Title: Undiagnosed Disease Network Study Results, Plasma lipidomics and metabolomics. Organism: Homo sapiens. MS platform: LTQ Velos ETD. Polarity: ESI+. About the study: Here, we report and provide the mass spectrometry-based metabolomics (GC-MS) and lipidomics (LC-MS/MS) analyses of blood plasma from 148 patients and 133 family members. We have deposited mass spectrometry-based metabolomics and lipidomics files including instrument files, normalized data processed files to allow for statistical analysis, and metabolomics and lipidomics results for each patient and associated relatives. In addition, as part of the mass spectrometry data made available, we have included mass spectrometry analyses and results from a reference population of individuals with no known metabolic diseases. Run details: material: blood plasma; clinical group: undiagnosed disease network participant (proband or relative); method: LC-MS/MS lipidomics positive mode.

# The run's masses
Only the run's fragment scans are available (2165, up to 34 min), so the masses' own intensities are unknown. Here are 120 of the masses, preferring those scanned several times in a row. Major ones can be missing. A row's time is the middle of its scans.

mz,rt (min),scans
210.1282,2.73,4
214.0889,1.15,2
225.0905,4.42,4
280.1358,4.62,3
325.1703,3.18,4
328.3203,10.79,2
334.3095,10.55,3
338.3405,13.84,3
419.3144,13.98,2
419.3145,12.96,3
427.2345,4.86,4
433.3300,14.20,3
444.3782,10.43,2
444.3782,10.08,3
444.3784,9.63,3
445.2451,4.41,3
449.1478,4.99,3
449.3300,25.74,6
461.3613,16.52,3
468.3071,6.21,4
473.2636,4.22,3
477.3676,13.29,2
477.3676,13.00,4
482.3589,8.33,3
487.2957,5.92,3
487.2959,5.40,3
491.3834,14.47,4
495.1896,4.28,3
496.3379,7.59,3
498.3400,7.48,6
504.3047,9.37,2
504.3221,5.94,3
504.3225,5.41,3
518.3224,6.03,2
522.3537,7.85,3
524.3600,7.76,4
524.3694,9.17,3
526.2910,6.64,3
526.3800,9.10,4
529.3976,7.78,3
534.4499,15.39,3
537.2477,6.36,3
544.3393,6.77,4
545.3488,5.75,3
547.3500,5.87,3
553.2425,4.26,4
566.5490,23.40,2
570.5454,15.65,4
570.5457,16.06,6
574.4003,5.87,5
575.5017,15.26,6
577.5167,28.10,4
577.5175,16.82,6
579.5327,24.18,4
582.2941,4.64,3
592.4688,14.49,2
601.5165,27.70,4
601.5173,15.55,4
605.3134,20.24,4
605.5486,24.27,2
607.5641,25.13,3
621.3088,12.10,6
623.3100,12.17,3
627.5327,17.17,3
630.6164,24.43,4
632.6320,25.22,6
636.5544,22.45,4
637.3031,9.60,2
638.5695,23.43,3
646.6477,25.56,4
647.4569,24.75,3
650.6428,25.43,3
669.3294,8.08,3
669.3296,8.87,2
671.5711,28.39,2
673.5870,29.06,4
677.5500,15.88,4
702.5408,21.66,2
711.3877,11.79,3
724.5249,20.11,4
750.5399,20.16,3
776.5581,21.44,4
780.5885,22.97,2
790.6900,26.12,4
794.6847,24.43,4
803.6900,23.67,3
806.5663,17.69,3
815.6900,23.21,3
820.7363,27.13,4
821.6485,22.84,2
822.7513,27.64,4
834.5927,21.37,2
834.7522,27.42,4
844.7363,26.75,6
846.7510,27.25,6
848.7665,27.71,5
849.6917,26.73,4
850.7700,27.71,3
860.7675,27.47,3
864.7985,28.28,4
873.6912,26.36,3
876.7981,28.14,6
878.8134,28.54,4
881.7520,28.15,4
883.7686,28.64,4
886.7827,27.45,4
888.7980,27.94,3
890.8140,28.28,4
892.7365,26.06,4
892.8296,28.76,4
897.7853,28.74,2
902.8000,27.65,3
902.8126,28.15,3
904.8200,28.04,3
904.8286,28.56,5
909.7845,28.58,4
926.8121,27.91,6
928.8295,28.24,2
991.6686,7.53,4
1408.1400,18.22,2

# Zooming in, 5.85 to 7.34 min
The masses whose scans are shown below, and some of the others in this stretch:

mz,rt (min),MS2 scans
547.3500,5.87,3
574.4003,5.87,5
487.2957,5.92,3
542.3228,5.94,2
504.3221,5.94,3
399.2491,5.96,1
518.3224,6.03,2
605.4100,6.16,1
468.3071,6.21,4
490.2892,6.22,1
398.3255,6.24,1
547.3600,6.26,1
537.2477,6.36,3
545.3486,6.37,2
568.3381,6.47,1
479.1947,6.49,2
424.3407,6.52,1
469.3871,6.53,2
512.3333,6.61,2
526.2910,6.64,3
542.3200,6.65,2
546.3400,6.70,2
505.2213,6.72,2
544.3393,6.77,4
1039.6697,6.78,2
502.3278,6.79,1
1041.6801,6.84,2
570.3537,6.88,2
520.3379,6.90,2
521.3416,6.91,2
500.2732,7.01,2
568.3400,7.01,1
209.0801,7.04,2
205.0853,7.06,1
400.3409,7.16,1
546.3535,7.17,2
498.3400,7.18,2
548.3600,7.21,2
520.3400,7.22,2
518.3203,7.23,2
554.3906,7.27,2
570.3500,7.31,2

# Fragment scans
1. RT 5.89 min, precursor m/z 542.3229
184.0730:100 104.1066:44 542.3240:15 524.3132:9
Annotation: LPC 20:5, C28H48NO7P, [M+H]+; lysophosphatidylcholine by its class-specific fragments.

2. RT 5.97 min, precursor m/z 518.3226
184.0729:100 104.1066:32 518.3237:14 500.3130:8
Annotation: Level 3: LPC 18:3 | C26H48NO7P | [M+H]+.

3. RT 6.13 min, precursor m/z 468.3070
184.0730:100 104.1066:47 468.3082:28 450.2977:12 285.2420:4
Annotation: Fragments are those of a lysophosphatidylcholine. Mass fits LPC 14:0, C22H46NO7P, as [M+H]+.

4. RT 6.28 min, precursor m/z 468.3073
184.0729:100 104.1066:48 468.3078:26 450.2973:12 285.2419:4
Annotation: Peaks explained: 184.0729 C5H15NO4P+, 104.1066 C5H14NO+. Fragments are those of a lysophosphatidylcholine. Mass fits LPC 14:0, C22H46NO7P, as [M+H]+.

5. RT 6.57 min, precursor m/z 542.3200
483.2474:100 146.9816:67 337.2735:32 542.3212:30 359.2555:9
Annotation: Peaks explained: 483.2474 C23H41NaO7P+, 146.9816 C2H5NaO4P+. Likely formula C26H50NO7P ([M+Na]+, ion C26H50NNaO7P+). Class: Glycerophospholipids.

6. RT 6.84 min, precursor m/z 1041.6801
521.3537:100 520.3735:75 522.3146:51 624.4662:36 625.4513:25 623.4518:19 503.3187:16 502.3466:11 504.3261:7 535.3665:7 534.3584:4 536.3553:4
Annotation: Tentative composition C52H101N2O14P2+. What was isolated is the M+2 isotope of that ion.

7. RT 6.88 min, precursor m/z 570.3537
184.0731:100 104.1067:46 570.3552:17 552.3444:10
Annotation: Level 3: LPC 22:5 | C30H52NO7P | [M+H]+.

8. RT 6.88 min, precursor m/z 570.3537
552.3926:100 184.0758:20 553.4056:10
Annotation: Composition C30H53NO7P+; not identified further. This scan alone may not settle the call. Much of the strong signal is not assigned to this ion.

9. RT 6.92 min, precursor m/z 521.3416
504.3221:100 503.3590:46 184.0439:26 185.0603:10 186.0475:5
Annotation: Composition C26H51NO7P+; not identified further. What was isolated is the M+1 isotope of that ion.

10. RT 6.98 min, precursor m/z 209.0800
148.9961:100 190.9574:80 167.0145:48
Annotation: Tentative composition C11H13O4+. Much of the strong signal is not assigned to this ion.

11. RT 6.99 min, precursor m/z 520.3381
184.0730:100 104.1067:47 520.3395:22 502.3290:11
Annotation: Level 3: LPC 18:2 | C26H50NO7P | [M+H]+.

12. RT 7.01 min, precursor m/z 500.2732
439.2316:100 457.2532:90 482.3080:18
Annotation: Composition C23H44NNaO7P+; not identified further. This scan alone may not settle the call. Much of the strong signal is not assigned to this ion.

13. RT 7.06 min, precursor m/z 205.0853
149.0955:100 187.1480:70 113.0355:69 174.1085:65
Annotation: Tentative composition C12H13O3+.

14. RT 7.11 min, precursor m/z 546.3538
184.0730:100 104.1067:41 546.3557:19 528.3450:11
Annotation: Level 3: LPC 20:3 | C28H52NO7P | [M+H]+.

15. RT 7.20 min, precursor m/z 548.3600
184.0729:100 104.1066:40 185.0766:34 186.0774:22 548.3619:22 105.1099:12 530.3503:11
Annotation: Losses from the precursor: H2O to 530.3503. A weak lead: LPC 20:3, C28H52NO7P, [M+H]+. What was isolated is the M+2 isotope of that ion.

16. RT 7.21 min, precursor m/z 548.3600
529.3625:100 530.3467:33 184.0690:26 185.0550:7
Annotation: Composition C28H53NO7P+; not identified further. What was isolated is the M+2 isotope of that ion.

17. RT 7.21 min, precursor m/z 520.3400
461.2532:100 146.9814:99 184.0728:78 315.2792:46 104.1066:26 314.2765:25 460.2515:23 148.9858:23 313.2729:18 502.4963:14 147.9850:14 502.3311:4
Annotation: Fragments: 313.2729 C19H37O3+, 184.0728 C5H15NO4P+, 104.1066 C5H14NO+. Composition C26H51NO7P+; not identified further.

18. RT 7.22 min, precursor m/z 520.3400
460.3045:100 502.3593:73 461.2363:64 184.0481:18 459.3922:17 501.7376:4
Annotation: Tentative composition C26H51NO7P+. This scan alone may not settle the call. Much of the strong signal is not assigned to this ion.

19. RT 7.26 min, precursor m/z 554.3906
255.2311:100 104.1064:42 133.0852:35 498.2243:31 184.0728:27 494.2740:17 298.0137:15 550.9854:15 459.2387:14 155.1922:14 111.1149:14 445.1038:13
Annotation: Tentative composition C26H57N3O7P+. This scan alone may not settle the call.

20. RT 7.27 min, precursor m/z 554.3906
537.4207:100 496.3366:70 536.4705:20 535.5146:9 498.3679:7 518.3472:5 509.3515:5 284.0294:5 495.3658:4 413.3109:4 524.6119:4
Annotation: Tentative composition C26H57N3O7P+. This scan alone may not settle the call. Much of the strong signal is not assigned to this ion.

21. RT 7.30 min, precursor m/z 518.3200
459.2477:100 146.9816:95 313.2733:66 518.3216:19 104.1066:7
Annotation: Losses from the precursor: C3H9N to 459.2477. Peaks explained: 459.2477 C21H41NaO7P+, 313.2733 C19H37O3+, 146.9816 C2H5NaO4P+, 104.1066 C5H14NO+. A weak lead: LPC 16:0, C24H50NO7P, [M+Na]+.

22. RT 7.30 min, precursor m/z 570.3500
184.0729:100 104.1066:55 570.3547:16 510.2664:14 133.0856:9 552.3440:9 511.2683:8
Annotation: Small ions: 133.0856 C6H13O3+, 104.1066 C5H14NO+. Often a marker: 104.1066 (choline); isomers are possible.

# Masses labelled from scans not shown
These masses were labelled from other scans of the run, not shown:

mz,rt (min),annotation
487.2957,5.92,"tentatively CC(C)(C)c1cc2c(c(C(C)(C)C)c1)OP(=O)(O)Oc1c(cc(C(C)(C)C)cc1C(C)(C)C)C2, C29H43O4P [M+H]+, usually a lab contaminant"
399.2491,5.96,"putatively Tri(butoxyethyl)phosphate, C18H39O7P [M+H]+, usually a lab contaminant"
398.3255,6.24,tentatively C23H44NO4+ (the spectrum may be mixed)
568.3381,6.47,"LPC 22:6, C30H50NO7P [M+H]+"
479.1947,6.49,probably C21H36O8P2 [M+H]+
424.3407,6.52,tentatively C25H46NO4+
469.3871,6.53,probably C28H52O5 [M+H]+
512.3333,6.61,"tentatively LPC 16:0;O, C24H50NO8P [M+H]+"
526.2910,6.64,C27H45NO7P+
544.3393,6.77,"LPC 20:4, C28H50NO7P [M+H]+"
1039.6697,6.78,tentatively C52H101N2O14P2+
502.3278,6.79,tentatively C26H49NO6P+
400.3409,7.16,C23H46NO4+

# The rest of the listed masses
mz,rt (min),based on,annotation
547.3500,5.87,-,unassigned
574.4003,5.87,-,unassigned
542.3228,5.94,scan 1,"LPC 20:5, C28H48NO7P [M+H]+"
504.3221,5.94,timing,"probably [M+NH4]+ of the molecule that gives 487.2957 (C29H43O4P), usually a lab contaminant"
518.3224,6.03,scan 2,"LPC 18:3, C26H48NO7P [M+H]+"
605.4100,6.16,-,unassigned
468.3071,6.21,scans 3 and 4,"LPC 14:0, C22H46NO7P [M+H]+"
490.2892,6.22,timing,probably [M+Na]+ of the molecule that gives 468.3071 (LPC 14:0)
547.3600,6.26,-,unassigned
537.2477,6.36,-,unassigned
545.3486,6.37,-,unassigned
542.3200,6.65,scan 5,probably C26H50NO7P [M+Na]+
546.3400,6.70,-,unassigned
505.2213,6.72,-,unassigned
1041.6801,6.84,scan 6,perhaps an isotope peak of C52H101N2O14P2+
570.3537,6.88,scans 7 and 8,"LPC 22:5, C30H52NO7P [M+H]+"
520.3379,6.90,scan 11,"LPC 18:2, C26H50NO7P [M+H]+"
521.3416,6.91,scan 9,perhaps an isotope peak of C26H51NO7P+
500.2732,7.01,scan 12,probably C23H44NNaO7P+ (the spectrum may be mixed)
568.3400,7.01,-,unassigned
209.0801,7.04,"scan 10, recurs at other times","tentatively C11H13O4+ (the spectrum may be mixed) (perhaps background, or a peak's tail)"
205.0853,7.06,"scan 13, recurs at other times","tentatively C12H13O3+ (perhaps background, or a peak's tail)"
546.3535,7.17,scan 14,"LPC 20:3, C28H52NO7P [M+H]+"
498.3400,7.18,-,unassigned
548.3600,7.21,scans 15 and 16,perhaps an isotope peak of C28H53NO7P+
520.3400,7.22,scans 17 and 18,probably C26H51NO7P+
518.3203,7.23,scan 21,"tentatively LPC 16:0, C24H50NO7P [M+Na]+"
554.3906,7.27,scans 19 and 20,tentatively C26H57N3O7P+
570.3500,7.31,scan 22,unassigned

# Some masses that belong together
- At 5.92 min, 2 masses probably come from one molecule, tentatively CC(C)(C)c1cc2c(c(C(C)(C)C)c1)OP(=O)(O)Oc1c(cc(C(C)(C)C)cc1C(C)(C)C)C2 (C29H43O4P), usually a lab contaminant: 487.2957 [M+H]+ and 504.3221 [M+NH4]+.
- At 6.21 min, 2 masses probably come from one molecule, LPC 14:0 (C22H46NO7P): 468.3071 [M+H]+ and 490.2892 [M+Na]+.